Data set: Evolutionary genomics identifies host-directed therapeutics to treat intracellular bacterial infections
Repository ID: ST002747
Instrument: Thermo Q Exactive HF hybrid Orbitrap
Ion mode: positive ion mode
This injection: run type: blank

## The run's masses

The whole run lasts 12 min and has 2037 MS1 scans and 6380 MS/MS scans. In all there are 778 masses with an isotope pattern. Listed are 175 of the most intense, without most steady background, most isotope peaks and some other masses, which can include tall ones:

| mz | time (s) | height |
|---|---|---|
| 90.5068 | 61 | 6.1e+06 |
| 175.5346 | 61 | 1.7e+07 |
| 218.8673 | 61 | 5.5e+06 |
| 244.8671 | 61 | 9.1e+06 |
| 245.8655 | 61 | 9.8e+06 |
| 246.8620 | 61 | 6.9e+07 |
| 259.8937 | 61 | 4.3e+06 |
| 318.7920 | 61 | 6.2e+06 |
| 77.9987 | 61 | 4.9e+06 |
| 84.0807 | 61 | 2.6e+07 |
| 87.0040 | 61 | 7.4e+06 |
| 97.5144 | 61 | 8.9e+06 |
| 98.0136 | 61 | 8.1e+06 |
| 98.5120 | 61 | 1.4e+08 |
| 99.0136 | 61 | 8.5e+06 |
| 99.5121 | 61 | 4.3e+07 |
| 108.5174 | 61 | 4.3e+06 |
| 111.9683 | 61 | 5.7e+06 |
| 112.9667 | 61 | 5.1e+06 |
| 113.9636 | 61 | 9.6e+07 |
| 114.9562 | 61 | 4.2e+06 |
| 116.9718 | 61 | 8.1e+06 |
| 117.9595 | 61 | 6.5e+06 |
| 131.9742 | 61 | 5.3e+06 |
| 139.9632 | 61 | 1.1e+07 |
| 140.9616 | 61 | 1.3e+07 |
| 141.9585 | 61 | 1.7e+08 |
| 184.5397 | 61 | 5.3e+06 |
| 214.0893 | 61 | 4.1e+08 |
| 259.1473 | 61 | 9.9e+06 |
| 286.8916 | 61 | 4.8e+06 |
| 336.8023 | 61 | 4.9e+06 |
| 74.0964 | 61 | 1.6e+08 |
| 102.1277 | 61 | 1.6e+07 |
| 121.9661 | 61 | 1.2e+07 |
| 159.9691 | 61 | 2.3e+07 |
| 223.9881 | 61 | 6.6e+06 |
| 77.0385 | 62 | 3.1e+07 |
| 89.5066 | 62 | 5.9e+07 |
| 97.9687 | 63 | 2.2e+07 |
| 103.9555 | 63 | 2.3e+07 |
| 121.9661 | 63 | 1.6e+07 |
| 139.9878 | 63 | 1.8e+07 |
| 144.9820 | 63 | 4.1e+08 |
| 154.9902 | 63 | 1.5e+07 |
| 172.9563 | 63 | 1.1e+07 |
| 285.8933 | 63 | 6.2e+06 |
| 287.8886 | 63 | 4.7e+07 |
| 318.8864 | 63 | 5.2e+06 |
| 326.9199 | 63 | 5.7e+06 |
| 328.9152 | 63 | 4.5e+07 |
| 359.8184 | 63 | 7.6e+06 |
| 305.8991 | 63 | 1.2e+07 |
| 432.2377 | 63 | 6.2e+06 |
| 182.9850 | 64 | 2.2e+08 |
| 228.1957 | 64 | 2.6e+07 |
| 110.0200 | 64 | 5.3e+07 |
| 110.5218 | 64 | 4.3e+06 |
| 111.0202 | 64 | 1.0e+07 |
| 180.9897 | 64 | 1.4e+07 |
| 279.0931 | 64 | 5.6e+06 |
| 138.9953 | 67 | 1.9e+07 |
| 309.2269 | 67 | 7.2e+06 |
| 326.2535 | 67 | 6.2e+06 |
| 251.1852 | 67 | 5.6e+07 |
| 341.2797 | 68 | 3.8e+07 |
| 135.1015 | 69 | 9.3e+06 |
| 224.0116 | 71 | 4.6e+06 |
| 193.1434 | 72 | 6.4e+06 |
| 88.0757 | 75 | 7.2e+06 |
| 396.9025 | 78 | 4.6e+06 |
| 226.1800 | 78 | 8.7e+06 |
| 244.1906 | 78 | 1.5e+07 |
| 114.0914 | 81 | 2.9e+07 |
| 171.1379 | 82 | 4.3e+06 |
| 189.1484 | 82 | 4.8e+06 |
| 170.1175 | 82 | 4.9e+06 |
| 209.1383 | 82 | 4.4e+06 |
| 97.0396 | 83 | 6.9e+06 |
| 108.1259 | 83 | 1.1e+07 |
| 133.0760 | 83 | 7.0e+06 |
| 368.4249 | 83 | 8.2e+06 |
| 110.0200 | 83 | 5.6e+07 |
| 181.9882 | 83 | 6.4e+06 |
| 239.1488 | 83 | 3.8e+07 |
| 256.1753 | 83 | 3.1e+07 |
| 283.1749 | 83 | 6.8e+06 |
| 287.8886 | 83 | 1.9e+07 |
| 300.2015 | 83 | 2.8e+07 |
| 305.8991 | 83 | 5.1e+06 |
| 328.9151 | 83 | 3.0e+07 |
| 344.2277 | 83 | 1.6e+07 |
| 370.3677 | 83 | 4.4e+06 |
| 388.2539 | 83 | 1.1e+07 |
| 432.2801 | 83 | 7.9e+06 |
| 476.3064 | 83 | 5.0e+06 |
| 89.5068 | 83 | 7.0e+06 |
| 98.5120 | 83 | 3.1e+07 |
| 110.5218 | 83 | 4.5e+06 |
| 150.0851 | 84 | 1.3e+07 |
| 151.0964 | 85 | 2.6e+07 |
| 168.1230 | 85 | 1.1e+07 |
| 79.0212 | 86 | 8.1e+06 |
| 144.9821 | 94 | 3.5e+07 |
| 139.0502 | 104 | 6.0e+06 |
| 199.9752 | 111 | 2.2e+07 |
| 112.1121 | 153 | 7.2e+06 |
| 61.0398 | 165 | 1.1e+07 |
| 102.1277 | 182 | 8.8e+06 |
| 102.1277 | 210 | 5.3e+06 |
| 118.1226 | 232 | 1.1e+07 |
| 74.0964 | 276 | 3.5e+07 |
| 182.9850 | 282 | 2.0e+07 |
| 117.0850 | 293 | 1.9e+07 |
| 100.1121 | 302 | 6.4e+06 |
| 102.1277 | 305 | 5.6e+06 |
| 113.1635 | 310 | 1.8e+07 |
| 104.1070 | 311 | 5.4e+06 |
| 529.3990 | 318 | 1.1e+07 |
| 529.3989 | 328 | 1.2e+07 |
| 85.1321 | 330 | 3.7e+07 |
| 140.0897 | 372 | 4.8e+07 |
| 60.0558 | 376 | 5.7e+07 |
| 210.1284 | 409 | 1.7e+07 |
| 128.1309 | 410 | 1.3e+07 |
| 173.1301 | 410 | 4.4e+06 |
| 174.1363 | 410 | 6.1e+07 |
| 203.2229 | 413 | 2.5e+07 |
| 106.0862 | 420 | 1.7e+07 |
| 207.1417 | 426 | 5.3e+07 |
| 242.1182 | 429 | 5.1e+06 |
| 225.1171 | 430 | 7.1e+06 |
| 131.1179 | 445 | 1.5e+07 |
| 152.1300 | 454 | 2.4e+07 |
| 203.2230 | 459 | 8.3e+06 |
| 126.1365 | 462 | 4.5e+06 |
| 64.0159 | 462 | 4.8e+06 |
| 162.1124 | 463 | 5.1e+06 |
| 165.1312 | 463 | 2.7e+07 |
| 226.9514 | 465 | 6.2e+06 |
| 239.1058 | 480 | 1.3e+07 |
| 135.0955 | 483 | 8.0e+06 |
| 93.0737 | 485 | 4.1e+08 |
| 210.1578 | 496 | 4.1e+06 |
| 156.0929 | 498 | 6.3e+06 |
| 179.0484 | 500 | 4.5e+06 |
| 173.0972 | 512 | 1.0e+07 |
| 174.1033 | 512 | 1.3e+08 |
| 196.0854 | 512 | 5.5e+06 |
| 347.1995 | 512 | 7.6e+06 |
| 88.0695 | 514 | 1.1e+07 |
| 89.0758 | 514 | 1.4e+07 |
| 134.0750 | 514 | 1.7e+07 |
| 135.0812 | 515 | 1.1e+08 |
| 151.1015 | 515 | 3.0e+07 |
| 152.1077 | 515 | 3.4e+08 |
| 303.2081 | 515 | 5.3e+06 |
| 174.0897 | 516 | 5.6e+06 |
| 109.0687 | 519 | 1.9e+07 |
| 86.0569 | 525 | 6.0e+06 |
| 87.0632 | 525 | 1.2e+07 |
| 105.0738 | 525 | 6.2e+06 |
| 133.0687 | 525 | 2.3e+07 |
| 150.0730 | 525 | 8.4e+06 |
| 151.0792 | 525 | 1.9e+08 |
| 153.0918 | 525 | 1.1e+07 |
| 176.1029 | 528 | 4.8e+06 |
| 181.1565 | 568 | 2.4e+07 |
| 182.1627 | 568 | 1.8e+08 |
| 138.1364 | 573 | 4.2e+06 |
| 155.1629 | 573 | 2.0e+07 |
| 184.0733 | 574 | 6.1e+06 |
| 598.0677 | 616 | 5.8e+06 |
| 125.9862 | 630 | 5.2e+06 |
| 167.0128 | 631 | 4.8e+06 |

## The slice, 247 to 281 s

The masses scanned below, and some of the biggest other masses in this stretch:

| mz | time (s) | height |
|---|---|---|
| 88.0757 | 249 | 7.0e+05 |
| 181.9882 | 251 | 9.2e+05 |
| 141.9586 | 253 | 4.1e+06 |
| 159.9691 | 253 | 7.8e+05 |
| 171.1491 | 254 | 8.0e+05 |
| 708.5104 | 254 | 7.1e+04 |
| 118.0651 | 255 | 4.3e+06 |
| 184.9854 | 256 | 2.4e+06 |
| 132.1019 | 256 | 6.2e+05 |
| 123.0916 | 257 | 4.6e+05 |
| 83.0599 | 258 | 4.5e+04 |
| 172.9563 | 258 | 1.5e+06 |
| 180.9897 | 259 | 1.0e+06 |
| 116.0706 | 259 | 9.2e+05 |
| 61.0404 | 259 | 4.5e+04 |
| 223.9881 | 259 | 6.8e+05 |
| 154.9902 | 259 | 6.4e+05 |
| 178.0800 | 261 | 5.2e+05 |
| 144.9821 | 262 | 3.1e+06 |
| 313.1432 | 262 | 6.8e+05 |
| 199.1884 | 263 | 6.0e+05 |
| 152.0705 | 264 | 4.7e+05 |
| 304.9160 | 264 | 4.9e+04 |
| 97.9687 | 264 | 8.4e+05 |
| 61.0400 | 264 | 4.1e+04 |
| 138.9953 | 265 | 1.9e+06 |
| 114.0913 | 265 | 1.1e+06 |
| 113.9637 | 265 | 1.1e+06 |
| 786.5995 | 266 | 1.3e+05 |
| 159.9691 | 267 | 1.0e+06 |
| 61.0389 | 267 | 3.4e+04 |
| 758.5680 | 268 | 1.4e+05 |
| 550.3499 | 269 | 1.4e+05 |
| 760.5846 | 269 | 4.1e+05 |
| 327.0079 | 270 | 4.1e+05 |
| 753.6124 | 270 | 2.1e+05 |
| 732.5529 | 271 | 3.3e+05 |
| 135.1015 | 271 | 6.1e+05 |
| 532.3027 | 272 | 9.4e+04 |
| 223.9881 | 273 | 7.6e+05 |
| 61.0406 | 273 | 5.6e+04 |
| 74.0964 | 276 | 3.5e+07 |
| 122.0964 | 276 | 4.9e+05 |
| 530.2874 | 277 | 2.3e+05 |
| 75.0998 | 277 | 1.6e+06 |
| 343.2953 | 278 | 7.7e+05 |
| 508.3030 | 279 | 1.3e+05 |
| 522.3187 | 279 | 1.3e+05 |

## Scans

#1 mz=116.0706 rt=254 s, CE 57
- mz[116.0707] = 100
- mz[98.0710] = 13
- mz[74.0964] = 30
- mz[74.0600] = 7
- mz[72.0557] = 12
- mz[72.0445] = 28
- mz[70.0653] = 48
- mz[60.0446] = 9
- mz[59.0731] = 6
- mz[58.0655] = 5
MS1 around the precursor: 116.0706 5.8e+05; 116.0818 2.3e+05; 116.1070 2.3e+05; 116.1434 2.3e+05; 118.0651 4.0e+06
Assigned product ions: 72.0445 C3H6NO+, 70.0653 C4H8N+. Tentatively Proline, O=C(O)C1CCCN1 or a related isomer (C5H9NO2, [M+H]+). Class: Carboxylic acids and derivatives. The spectrum may be mixed.
Candidates for C5H9NO2 [M+H]+, with the chance of each:
37% Proline, O=C(O)C1CCCN1
63% other

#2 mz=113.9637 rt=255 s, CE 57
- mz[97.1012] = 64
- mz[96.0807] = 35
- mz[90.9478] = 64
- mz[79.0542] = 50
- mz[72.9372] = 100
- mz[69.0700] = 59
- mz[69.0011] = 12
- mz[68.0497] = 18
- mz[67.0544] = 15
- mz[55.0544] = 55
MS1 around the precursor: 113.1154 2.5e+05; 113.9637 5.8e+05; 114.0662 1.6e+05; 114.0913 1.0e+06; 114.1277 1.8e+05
Reads as iron adduct ion (FeC2H4NO+). The spectrum may be mixed.

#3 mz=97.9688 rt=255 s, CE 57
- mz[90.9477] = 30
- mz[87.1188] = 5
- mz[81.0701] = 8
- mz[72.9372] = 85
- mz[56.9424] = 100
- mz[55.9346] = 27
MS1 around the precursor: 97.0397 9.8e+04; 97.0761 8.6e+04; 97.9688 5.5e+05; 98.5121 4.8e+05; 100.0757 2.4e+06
Likely inorganic or metal-containing ion.

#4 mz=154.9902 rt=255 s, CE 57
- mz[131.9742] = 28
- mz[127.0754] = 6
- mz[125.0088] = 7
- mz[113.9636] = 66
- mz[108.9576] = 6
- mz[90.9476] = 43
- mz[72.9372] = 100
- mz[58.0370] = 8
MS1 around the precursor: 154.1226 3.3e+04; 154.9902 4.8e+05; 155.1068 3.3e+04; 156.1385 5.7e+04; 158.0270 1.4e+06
Likely inorganic or metal-containing ion.

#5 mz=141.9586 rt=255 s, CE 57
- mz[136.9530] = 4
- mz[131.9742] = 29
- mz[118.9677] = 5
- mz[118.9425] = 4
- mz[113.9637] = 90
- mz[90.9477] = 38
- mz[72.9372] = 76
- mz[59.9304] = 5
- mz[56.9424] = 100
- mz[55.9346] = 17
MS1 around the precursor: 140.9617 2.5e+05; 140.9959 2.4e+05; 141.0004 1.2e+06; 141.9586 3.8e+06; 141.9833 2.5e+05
Likely inorganic or metal-containing ion.

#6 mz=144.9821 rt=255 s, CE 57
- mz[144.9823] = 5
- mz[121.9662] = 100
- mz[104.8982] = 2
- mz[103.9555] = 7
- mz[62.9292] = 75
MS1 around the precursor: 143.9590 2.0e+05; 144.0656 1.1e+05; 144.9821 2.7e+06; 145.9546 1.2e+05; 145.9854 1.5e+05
Likely inorganic or metal-containing ion.

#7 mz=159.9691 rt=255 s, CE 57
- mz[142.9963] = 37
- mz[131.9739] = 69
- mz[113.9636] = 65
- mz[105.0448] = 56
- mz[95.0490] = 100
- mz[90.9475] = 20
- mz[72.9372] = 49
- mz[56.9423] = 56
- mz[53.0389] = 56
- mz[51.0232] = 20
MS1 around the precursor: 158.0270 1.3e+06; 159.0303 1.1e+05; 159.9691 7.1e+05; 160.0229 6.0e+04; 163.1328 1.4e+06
Reads as iron adduct ion (FeC3H6NO3+).

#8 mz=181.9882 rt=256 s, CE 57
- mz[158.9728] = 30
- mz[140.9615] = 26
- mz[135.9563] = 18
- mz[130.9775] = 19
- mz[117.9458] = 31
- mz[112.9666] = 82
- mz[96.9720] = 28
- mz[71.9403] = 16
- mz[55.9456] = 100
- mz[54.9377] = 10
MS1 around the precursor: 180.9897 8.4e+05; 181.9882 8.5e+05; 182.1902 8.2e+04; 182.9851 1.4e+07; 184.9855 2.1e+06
Likely inorganic or metal-containing ion.

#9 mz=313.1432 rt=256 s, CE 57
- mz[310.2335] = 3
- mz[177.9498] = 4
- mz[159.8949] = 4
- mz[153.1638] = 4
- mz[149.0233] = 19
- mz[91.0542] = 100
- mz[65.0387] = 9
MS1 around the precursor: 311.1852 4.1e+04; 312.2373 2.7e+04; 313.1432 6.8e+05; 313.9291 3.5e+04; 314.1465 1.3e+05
[M+H]+ of C19H20O4; probably Benzyl butyl phthalate, CCCCOC(=O)c1ccccc1C(=O)OCc1ccccc1 or a near isomer. Class: Benzene and substituted derivatives.

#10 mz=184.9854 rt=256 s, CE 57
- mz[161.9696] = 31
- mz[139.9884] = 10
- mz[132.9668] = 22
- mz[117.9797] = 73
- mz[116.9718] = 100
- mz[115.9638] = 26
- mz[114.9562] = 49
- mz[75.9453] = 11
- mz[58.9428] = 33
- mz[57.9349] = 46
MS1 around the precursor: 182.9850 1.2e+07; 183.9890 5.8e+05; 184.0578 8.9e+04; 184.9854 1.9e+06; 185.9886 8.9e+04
Likely inorganic or metal-containing ion.

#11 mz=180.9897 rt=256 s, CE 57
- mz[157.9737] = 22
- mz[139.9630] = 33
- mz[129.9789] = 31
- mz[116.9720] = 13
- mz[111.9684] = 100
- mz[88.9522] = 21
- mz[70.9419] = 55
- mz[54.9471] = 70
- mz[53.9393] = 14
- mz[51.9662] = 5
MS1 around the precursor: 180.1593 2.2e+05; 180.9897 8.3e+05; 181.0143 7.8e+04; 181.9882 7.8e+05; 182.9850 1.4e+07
Likely inorganic or metal-containing ion.

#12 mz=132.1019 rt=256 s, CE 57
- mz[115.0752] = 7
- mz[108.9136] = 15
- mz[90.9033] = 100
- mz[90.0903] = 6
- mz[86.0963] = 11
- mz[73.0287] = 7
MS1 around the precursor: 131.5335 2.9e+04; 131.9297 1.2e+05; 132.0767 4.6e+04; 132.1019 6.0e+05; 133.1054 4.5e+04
Ion C6H14NO2+, likely [M+H]+ of C6H13NO2; structure open. Some main peaks are unassigned, so the spectrum may be mixed.

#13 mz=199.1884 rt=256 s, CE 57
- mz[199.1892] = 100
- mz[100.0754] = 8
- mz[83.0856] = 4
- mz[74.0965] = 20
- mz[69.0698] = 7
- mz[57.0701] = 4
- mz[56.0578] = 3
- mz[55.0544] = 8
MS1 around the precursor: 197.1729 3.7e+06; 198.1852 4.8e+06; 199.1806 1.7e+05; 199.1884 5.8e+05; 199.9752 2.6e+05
Ion formula probably C12H24NO+. What was isolated is the M+1 isotope of that ion.

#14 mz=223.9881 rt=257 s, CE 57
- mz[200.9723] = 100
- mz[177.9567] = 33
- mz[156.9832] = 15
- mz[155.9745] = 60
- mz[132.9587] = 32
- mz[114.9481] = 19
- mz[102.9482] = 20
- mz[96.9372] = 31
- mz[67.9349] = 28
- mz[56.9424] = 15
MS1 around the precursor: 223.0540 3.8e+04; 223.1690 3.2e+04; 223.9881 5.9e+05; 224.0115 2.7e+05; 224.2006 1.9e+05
Likely inorganic or metal-containing ion.

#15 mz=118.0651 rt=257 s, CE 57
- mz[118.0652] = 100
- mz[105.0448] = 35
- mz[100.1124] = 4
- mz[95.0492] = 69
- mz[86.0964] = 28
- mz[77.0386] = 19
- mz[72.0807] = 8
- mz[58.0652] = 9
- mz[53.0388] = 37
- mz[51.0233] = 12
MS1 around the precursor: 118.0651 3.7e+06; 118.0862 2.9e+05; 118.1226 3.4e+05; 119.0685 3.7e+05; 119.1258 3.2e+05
Composition C8H8N+; not identified further.

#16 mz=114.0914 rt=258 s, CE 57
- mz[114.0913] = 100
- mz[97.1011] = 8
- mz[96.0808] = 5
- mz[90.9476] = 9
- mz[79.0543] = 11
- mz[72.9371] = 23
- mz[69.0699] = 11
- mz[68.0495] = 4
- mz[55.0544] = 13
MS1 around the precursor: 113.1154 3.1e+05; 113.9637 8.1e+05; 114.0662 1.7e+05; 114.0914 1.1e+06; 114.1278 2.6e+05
Composition C6H12NO+; not identified further. The spectrum may be mixed.

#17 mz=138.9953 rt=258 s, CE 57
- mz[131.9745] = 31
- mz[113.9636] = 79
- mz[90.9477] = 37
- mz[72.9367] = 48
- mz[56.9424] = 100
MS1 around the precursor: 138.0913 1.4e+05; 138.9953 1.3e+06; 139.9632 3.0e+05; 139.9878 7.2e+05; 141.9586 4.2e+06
Likely inorganic or metal-containing ion.

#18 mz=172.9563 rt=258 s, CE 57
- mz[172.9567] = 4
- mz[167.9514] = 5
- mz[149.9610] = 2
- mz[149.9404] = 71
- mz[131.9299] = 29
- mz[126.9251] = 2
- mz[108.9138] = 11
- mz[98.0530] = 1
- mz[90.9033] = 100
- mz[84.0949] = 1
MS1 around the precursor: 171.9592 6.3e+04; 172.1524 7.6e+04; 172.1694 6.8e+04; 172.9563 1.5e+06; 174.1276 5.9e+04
Likely inorganic or metal-containing ion.

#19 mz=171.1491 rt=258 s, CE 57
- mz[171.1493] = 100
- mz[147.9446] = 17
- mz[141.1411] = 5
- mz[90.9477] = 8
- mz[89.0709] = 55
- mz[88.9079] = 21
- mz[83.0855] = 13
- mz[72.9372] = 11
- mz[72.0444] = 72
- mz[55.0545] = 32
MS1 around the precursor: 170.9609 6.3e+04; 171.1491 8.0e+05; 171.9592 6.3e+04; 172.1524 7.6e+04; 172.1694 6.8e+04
Likely 3-Cyclohexyl-1,1-dimethylurea, CN(C)C(=O)NC1CCCCC1 (C9H18N2O, [M+H]+).
Candidates for C9H18N2O [M+H]+, with the chance of each:
71% 3-Cyclohexyl-1,1-dimethylurea, CN(C)C(=O)NC1CCCCC1
29% other

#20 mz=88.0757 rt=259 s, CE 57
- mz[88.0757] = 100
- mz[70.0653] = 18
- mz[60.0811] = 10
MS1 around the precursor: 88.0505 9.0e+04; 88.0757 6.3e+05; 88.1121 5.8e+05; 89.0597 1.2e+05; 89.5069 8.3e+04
Assigned product ions: 70.0653 C4H8N+, 60.0811 C3H10N+. Ion C4H10NO+, likely [M+H]+ of C4H9NO; structure open. The spectrum may be mixed.
Candidates for C4H9NO [M+H]+, with the chance of each:
11% Isobutyramide, CC(C)C(N)=O
4% Butyramide, CCCC(N)=O
85% other

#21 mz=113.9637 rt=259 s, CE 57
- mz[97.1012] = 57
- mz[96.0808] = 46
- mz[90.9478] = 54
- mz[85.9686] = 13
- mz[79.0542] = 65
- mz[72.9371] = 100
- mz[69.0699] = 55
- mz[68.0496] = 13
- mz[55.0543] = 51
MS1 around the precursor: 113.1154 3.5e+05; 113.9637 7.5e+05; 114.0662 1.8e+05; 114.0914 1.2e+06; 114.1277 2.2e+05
Reads as iron adduct ion (FeC2H4NO+). A better scan would help confirm this. The spectrum may be mixed.

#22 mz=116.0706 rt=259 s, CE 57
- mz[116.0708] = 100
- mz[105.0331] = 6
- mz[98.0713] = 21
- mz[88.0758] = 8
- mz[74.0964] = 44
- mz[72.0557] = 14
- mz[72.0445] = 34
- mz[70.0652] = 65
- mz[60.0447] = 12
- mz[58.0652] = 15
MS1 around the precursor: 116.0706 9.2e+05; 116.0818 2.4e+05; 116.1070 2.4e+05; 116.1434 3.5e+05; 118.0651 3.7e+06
Tentatively Proline, O=C(O)C1CCCN1 or a related isomer (C5H9NO2, [M+H]+). Class: Carboxylic acids and derivatives.
Candidates for C5H9NO2 [M+H]+, with the chance of each:
37% Proline, O=C(O)C1CCCN1
63% other

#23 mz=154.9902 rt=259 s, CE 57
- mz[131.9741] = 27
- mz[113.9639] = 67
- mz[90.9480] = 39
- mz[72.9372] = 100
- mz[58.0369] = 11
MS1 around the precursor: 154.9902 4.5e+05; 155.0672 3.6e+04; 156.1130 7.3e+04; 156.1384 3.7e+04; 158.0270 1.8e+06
Likely inorganic or metal-containing ion.

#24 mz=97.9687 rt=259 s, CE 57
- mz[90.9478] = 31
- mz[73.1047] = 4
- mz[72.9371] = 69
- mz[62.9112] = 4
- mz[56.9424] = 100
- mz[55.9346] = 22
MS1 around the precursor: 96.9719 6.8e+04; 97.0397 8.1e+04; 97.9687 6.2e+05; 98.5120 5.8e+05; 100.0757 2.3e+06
Likely inorganic or metal-containing ion.

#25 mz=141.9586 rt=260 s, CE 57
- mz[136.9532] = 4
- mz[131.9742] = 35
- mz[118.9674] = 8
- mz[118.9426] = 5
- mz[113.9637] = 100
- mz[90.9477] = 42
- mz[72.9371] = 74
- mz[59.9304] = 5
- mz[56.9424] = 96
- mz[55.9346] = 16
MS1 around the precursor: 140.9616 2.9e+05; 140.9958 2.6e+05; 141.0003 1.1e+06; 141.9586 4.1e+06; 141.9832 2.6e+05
Likely inorganic or metal-containing ion.

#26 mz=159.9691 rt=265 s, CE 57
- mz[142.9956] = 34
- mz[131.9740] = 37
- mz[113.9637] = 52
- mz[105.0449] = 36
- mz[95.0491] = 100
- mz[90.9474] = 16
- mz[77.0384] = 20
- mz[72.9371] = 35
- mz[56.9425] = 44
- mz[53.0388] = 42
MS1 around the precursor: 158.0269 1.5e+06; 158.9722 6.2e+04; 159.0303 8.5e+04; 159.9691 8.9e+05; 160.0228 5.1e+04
Reads as iron adduct ion (FeC3H6NO3+).

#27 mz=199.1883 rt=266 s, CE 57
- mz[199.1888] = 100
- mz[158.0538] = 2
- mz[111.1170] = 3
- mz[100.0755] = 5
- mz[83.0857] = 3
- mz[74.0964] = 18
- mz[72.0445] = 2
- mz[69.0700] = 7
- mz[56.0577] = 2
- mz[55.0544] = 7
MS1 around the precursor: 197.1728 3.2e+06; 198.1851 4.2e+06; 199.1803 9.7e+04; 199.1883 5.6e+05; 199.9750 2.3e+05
Tentatively Azacyclotridecan-2-one, O=C1CCCCCCCCCCCN1 (C12H23NO, [M+H]+). What was isolated is the M+1 isotope of that ion.

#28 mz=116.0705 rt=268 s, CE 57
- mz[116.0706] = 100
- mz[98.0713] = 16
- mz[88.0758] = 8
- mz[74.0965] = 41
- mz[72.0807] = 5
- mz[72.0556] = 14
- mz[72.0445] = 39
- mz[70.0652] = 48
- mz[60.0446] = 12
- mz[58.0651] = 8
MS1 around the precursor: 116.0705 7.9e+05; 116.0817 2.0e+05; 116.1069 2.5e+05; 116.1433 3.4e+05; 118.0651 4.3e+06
Tentatively Proline, O=C(O)C1CCCN1 or a related isomer (C5H9NO2, [M+H]+). Class: Carboxylic acids and derivatives. The spectrum may be mixed.
Candidates for C5H9NO2 [M+H]+, with the chance of each:
37% Proline, O=C(O)C1CCCN1
63% other

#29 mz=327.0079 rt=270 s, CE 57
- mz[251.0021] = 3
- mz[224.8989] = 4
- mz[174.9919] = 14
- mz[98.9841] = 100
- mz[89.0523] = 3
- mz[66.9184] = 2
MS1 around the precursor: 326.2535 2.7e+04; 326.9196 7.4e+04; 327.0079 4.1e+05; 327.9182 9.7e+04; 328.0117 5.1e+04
Ion formula probably C9H19Cl3O4P+. Class: Organic phosphoric acids and derivatives.

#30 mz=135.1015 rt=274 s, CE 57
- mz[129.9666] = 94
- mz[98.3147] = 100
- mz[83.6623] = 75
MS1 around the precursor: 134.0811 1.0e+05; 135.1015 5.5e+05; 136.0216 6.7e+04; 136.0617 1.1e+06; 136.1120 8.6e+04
Composition C6H15O3+; not identified further. A better scan would help confirm this. Some main peaks are unassigned, so the spectrum may be mixed.

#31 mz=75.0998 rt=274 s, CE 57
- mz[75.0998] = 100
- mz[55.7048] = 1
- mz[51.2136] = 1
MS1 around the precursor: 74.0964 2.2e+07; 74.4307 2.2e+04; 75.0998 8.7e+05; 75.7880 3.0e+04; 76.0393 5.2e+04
Composition C4H12N+; not identified further. What was isolated is the M+1 isotope of that ion.

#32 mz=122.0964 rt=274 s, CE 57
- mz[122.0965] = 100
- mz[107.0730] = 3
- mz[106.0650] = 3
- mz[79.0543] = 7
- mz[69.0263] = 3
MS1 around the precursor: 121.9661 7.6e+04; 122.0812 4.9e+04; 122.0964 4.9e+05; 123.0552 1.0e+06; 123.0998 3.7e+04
Ion C8H12N+, likely [M+H]+ of C8H11N; structure open. Class: Benzene and substituted derivatives.
Candidates for C8H11N [M+H]+, with the chance of each:
33% 2,5-Xylidine, Cc1ccc(C)c(N)c1
11% 3,5-Xylidine, Cc1cc(C)cc(N)c1
10% 2,4-Dimethylaniline, Cc1ccc(N)c(C)c1
46% other

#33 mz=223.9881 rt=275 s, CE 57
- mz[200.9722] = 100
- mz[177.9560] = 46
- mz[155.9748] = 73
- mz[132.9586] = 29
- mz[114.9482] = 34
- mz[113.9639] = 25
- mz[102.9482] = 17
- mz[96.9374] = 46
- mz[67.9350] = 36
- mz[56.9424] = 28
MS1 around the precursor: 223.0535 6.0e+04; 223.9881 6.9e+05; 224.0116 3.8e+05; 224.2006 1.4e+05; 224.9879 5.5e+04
Likely inorganic or metal-containing ion.

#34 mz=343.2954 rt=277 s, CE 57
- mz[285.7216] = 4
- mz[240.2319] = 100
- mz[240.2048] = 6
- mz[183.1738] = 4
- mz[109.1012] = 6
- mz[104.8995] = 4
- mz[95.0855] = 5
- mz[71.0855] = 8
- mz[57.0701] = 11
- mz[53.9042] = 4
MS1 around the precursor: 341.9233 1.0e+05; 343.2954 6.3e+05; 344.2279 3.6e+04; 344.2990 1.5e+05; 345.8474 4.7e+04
Assigned ions: 240.2319 C15H30NO+, 109.1012 C8H13+, 95.0855 C7H11+, 71.0855 C5H11+, 57.0701 C4H9+. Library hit: Lauramidopropyl betaine; C19H39N2O3; [M]+; CCCCCCCCCCCC(=O)NCCC[N+](C)(C)CC(=O)O. Chain, branch and double-bond positions are not determined. Belongs to Organic acids and derivatives / Carboxylic acids and derivatives.

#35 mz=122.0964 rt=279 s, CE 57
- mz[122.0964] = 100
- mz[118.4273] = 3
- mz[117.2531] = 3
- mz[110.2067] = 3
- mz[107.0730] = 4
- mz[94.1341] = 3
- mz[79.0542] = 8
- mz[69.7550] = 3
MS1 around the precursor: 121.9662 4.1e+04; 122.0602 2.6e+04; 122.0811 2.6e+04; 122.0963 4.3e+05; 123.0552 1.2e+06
Composition C8H12N+; not identified further. A better scan would help confirm this.

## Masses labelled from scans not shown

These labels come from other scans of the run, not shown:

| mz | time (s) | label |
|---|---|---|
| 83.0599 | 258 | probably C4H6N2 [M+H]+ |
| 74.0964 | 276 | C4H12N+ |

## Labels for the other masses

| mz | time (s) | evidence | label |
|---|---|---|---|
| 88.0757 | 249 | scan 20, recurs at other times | probably C4H9NO [M+H]+ (the spectrum may be mixed) (perhaps background, or a peak's tail) |
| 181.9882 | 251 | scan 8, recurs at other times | probably an inorganic or metal-containing ion (perhaps background, or a peak's tail) |
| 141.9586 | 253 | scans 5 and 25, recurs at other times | probably an inorganic or metal-containing ion (perhaps background, or a peak's tail) |
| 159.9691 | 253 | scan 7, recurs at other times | probably an iron adduct ion (perhaps background, or a peak's tail) |
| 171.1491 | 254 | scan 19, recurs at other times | likely 3-Cyclohexyl-1,1-dimethylurea, C9H18N2O [M+H]+ (perhaps background, or a peak's tail) |
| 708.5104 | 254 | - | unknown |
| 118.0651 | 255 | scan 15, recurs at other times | probably C8H8N+ (perhaps background, or a peak's tail) |
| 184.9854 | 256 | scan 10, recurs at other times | probably an inorganic or metal-containing ion (perhaps background, or a peak's tail) |
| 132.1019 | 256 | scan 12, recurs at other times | probably C6H13NO2 [M+H]+ (the spectrum may be mixed) (perhaps background, or a peak's tail) |
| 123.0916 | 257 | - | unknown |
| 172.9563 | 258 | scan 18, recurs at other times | probably an inorganic or metal-containing ion (perhaps background, or a peak's tail) |
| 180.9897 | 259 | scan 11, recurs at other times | probably an inorganic or metal-containing ion (perhaps background, or a peak's tail) |
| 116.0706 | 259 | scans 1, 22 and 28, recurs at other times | tentatively Proline or an isomer, C5H9NO2 [M+H]+ (the spectrum may be mixed) (perhaps background, or a peak's tail) |
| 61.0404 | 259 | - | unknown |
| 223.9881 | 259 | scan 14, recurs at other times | probably an inorganic or metal-containing ion (perhaps background, or a peak's tail) |
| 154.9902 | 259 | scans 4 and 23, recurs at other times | probably an inorganic or metal-containing ion (perhaps background, or a peak's tail) |
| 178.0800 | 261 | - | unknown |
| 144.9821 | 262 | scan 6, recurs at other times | probably an inorganic or metal-containing ion (perhaps background, or a peak's tail) |
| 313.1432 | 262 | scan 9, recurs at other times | likely Benzyl butyl phthalate or an isomer, C19H20O4 [M+H]+, usually a lab contaminant (perhaps background, or a peak's tail) |
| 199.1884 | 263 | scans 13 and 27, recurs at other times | perhaps an isotope peak of C12H24NO+ (perhaps background, or a peak's tail) |
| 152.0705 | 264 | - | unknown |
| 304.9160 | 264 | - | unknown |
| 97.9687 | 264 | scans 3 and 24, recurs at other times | probably an inorganic or metal-containing ion (perhaps background, or a peak's tail) |
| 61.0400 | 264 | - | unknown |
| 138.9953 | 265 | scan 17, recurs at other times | probably an inorganic or metal-containing ion (perhaps background, or a peak's tail) |
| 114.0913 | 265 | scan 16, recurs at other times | C6H12NO+ (the spectrum may be mixed) (perhaps background, or a peak's tail) |
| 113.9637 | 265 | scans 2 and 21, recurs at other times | probably an iron adduct ion (perhaps background, or a peak's tail) |
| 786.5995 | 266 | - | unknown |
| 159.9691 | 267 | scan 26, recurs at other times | probably an iron adduct ion (perhaps background, or a peak's tail) |
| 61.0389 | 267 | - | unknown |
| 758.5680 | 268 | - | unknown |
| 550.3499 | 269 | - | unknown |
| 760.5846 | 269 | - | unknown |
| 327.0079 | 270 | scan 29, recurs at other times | tentatively C9H19Cl3O4P+ (perhaps background, or a peak's tail) |
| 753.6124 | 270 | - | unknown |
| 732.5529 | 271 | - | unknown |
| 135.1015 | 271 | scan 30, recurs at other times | probably C6H15O3+ (the spectrum may be mixed) (perhaps background, or a peak's tail) |
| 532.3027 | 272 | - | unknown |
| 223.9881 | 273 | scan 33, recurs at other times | probably an inorganic or metal-containing ion (perhaps background, or a peak's tail) |
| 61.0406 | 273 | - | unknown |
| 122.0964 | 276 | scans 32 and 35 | probably C8H11N [M+H]+ |
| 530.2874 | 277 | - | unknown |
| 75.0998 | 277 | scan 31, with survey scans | probably an isotope peak of 74.0964 |
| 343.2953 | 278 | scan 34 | putatively Lauramidopropyl betaine or an isomer, C19H39N2O3 [M]+, usually a lab contaminant |
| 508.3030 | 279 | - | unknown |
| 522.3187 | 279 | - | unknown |